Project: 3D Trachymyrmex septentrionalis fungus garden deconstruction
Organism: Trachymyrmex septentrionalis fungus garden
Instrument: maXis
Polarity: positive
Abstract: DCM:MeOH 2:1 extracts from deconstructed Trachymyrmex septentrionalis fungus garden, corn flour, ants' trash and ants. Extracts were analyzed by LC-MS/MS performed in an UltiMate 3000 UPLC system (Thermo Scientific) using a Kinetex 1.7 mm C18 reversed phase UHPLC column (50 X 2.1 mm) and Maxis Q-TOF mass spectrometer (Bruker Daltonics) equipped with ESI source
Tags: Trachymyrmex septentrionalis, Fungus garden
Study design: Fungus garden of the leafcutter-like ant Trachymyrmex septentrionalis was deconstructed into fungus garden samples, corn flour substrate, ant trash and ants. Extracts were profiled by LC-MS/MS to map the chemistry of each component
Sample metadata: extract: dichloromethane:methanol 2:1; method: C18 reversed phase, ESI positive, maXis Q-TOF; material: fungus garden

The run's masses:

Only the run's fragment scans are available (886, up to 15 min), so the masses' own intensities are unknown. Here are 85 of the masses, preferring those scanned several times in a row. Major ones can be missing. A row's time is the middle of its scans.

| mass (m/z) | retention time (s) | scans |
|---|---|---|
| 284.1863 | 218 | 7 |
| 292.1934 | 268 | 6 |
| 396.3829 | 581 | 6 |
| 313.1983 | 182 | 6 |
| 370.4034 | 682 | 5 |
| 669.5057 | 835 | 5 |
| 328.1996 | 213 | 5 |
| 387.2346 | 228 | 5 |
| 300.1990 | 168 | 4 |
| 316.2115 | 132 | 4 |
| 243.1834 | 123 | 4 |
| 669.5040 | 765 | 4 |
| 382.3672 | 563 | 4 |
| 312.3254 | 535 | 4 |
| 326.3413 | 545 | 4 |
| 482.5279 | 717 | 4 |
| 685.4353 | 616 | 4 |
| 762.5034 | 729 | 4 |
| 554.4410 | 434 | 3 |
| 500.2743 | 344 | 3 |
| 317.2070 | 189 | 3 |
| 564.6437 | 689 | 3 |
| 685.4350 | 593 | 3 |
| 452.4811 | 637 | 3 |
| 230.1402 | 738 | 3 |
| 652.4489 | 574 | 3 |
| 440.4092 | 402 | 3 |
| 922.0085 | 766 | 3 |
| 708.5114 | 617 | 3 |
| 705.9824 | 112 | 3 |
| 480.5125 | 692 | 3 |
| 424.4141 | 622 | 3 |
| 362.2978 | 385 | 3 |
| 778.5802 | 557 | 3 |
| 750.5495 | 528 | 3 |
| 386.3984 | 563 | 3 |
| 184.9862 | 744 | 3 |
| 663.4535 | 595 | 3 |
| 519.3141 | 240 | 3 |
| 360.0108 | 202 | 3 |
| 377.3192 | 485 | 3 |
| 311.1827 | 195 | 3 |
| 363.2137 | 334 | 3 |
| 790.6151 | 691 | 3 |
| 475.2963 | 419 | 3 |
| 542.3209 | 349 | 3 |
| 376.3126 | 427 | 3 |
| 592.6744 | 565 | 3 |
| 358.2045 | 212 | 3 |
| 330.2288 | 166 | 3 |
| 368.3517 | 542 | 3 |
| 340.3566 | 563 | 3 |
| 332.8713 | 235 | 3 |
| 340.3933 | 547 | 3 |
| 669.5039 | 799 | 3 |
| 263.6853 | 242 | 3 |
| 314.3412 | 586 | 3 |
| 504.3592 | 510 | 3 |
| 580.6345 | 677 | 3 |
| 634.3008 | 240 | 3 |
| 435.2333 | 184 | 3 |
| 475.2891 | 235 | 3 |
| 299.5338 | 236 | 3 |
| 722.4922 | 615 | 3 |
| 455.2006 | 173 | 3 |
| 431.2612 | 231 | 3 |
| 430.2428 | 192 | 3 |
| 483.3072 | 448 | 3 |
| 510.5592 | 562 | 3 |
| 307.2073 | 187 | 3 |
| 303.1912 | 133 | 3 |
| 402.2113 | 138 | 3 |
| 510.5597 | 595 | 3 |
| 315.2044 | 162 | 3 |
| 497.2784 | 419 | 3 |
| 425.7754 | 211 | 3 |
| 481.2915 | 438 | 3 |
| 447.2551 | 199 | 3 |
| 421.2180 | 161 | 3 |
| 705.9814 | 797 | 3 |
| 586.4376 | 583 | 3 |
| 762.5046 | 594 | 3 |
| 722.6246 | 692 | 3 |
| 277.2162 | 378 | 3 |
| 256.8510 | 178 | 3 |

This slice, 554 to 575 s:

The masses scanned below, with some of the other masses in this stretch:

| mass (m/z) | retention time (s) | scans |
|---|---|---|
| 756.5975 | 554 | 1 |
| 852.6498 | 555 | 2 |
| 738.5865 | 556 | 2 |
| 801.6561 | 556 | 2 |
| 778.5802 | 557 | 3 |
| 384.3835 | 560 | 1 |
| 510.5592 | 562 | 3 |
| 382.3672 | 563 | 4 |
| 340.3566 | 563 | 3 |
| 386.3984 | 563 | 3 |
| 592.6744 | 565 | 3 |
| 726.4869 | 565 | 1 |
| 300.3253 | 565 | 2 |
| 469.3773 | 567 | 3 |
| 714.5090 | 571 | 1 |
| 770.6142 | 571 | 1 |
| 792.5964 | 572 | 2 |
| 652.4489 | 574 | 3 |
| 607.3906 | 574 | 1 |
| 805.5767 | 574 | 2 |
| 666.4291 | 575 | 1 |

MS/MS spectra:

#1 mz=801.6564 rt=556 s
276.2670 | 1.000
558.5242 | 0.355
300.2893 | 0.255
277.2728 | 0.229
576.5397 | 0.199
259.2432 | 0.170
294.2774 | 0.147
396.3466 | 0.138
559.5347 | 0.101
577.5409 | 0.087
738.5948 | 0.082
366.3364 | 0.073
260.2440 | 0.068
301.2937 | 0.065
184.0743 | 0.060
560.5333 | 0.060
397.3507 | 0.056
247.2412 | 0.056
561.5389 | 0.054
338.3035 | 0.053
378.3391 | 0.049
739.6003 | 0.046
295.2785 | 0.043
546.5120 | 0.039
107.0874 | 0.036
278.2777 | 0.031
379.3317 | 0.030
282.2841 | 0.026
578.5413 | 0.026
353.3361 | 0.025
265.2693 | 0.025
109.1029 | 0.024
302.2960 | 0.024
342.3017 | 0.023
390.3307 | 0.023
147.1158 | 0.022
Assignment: Best ion formula, uncertain: C45H89N2O9+.

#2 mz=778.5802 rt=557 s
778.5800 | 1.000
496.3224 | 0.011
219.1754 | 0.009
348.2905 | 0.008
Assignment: Best ion formula, uncertain: C43H81NNaO9+. (p = 0.51).
Annotated peaks: 219.1754 = C15H23O+; 778.5800 = C43H81NNaO9+ precursor

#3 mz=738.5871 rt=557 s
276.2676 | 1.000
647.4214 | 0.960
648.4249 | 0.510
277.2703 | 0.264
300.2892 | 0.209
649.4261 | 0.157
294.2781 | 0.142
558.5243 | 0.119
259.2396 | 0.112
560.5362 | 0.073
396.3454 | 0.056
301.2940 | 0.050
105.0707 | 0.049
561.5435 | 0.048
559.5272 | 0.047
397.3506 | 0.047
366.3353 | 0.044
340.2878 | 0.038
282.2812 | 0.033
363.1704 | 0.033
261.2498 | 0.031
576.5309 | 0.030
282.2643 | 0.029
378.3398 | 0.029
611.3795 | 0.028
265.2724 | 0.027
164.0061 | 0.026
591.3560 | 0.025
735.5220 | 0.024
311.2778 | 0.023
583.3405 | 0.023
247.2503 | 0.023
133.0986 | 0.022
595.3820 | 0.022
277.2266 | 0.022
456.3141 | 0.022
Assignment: Composition C43H80NO8+; not identified further. Some main peaks are unassigned, so the spectrum may be mixed.

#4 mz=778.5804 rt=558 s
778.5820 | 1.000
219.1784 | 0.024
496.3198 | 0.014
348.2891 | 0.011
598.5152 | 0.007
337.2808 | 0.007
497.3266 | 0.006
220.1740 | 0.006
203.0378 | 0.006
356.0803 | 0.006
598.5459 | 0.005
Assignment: Best ion formula, uncertain: C43H81NNaO9+. A better scan would help confirm this.

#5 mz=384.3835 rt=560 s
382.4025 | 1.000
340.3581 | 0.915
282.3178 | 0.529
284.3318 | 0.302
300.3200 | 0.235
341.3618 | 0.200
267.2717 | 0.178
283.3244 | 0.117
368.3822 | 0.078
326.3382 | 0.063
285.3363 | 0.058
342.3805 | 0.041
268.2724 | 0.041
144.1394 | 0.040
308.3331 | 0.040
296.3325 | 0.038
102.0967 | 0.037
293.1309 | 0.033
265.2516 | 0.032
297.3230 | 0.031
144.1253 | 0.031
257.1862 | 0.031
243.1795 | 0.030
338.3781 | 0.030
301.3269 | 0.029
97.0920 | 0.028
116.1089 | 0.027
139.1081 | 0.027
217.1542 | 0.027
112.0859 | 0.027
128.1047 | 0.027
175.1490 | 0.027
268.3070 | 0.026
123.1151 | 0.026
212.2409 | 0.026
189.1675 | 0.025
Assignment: Best ion formula, uncertain: C24H50NO2+. A better scan would help confirm this. (p = 0.87).
Annotated peaks: 282.3178 = C19H40N+ loss of C5H10O2; 284.3318 = C19H42N+ loss of C5H8O2; 340.3581 = C22H46NO+ loss of C2H4O

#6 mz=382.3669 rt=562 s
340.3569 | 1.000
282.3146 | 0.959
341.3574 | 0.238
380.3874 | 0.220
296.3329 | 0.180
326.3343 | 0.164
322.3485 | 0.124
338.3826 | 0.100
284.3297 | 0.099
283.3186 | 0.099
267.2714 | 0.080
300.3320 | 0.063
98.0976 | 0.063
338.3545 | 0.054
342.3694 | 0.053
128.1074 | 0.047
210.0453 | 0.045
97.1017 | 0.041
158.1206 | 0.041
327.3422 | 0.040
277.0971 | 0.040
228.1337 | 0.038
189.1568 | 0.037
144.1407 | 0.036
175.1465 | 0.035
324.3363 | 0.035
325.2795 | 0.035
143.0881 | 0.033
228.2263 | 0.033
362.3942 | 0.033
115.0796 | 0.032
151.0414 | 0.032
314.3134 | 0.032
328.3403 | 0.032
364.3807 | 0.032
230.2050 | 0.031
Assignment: Likely formula C24H47NO2 ([M+H]+, ion C24H48NO2+). (p = 0.89).
Annotated peaks: 97.1017 = C7H13+; 98.0976 = C6H12N+; 128.1074 = C7H14NO+; 282.3146 = C19H40N+ loss of C5H8O2; 296.3329 = C20H42N+ loss of C4H6O2; 322.3485 = C22H44N+ loss of C2H4O2; 340.3569 = C22H46NO+ loss of C2H2O

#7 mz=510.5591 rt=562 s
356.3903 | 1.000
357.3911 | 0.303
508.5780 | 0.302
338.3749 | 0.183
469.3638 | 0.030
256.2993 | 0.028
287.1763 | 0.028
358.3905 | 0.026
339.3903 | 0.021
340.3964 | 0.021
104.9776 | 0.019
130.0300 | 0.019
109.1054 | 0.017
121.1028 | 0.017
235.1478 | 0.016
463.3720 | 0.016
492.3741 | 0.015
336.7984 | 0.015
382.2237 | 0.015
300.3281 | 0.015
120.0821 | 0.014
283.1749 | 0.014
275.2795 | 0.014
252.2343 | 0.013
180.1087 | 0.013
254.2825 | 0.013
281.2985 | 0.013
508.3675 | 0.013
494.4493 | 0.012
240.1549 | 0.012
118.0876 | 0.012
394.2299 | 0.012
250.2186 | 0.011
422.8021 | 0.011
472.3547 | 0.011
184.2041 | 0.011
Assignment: Best ion formula, uncertain: C34H72NO+. A better scan would help confirm this. (p = 0.71).
Annotated peaks: 356.3903 = C23H50NO+ loss of C11H22

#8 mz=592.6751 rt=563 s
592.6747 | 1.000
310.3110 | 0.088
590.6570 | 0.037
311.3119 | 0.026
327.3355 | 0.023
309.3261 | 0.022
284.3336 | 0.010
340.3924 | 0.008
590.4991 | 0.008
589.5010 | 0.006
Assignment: Best ion formula, uncertain: C41H86N+.

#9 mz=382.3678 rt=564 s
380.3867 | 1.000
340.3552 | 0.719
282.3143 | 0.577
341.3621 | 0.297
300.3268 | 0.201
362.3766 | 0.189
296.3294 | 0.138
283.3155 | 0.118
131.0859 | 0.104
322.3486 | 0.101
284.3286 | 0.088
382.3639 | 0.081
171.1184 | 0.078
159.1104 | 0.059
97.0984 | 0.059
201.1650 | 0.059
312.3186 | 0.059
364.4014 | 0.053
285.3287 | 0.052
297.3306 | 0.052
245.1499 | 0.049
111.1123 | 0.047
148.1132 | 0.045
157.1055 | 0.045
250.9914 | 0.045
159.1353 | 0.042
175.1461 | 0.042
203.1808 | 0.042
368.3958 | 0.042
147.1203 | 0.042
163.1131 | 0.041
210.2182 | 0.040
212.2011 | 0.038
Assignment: Best ion formula, uncertain: C24H48NO2+. A better scan would help confirm this.

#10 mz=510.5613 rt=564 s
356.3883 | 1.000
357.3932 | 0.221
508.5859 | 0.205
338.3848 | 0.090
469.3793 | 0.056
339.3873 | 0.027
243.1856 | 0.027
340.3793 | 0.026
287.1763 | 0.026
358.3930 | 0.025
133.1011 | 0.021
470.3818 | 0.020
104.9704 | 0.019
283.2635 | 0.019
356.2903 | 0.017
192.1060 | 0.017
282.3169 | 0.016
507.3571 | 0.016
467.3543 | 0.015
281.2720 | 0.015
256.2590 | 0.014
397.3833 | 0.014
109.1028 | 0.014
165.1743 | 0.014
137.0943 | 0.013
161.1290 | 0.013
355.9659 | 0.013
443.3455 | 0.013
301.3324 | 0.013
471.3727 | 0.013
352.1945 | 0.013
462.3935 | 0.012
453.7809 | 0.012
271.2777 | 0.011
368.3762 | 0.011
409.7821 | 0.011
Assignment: Candidate ion formulas, none certain: C34H72NO+ 0.14.

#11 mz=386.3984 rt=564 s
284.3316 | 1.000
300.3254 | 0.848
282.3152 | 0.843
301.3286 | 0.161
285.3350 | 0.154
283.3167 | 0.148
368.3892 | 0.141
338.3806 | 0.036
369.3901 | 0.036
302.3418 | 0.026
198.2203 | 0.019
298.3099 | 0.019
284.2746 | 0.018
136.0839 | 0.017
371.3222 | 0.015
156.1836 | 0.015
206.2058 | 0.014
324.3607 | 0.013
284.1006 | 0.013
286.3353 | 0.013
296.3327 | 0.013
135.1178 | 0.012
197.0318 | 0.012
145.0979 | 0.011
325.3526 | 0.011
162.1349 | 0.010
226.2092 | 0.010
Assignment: Likely formula C24H51NO2 ([M+H]+, ion C24H52NO2+). (p = 0.72).
Annotated peaks: 282.3152 = C19H40N+ loss of C5H12O2; 284.3316 = C19H42N+ loss of C5H10O2; 300.3254 = C19H42NO+ loss of C5H10O; 368.3892 = C24H50NO+ loss of H2O

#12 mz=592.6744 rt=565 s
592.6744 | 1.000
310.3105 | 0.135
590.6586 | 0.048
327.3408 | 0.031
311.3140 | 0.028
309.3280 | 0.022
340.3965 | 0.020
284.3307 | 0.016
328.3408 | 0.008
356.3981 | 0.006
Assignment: Best ion formula, uncertain: C41H86N+.

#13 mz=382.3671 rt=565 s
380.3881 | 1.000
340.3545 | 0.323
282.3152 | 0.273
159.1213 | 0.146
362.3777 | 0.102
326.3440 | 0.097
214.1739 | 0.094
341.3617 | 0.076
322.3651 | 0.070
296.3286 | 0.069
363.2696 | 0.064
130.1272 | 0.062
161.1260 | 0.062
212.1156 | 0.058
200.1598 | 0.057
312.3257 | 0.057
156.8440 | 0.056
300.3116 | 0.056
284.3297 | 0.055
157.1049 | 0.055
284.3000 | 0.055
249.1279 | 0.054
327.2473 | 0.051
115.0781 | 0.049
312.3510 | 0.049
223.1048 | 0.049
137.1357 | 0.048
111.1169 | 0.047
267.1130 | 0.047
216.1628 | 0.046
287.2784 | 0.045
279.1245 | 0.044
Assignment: Best ion formula, uncertain: C24H48NO2+.

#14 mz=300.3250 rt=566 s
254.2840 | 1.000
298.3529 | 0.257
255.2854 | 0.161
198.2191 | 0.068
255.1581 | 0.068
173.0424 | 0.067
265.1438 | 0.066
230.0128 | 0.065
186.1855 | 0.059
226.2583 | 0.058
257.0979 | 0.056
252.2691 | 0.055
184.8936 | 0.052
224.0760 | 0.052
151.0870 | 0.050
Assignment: Precursor loses C2H6O to 254.2840. Candidate ion formulas, none certain: C19H42NO+ 0.22.

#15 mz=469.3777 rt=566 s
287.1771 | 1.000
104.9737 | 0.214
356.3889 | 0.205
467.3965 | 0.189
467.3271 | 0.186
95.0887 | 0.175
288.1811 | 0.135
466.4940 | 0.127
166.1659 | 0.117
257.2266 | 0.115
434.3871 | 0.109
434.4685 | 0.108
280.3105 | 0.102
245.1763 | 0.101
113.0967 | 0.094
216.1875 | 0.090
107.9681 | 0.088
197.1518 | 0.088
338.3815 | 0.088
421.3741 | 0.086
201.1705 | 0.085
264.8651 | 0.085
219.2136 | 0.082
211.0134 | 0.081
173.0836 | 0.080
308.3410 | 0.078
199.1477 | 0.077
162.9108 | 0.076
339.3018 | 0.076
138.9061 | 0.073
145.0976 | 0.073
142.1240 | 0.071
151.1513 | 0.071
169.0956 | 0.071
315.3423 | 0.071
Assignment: Small ions: 145.0976 C6H13N2O2+, 142.1240 C8H16NO+.

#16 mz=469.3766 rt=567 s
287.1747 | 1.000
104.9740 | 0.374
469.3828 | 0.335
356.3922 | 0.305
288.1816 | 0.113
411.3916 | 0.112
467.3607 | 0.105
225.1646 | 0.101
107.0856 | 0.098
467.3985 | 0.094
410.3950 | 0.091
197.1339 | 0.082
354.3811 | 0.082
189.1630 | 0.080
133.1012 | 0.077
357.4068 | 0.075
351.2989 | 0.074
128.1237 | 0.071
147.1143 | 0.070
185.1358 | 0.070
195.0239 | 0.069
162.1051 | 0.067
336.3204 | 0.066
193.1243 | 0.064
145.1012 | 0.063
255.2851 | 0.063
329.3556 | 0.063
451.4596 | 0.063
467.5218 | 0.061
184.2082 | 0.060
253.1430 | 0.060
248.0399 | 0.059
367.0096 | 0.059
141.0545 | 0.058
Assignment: Small ions: 145.1012 C11H13+, 133.1012 C10H13+, 107.0856 C8H11+.

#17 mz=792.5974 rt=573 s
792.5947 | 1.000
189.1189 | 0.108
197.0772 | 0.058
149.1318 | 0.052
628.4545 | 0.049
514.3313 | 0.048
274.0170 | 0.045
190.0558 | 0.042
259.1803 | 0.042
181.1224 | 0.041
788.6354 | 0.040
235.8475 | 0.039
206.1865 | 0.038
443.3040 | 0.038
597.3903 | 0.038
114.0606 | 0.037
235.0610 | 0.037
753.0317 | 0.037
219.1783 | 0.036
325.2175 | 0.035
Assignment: Best ion formula, uncertain: C44H83NNaO9+. Another ion of the same compound would help confirm this.

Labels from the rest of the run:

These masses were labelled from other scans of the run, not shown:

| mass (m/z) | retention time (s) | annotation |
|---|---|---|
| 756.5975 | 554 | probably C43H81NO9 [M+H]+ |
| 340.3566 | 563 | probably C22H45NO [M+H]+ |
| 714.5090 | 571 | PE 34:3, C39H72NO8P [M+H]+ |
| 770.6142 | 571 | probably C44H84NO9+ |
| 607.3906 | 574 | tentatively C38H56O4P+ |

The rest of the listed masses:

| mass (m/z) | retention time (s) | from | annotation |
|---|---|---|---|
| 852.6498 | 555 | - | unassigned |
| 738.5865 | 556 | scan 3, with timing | probably [M+H-H2O]+ of the molecule that gives 756.5975 (C43H81NO9) |
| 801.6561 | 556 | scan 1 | tentatively C45H89N2O9+ |
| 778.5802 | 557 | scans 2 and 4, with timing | probably [M+Na]+ of the molecule that gives 756.5975 (C43H81NO9) |
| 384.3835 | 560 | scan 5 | tentatively C24H50NO2+ |
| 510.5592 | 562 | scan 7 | tentatively C34H72NO+ |
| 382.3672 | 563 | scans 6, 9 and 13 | probably C24H47NO2 [M+H]+ |
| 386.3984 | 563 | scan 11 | probably C24H51NO2 [M+H]+ |
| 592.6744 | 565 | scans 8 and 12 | tentatively C41H86N+ |
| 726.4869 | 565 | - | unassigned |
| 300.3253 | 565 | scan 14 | unassigned |
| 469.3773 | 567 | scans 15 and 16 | unassigned |
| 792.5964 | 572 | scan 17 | tentatively C44H83NNaO9+ |
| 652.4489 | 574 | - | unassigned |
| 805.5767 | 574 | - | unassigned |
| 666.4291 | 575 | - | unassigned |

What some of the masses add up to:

- At 554 s, 3 masses probably come from one molecule, C43H81NO9: 756.5975 [M+H]+, 778.5802 [M+Na]+ and 738.5865 [M+H-H2O]+.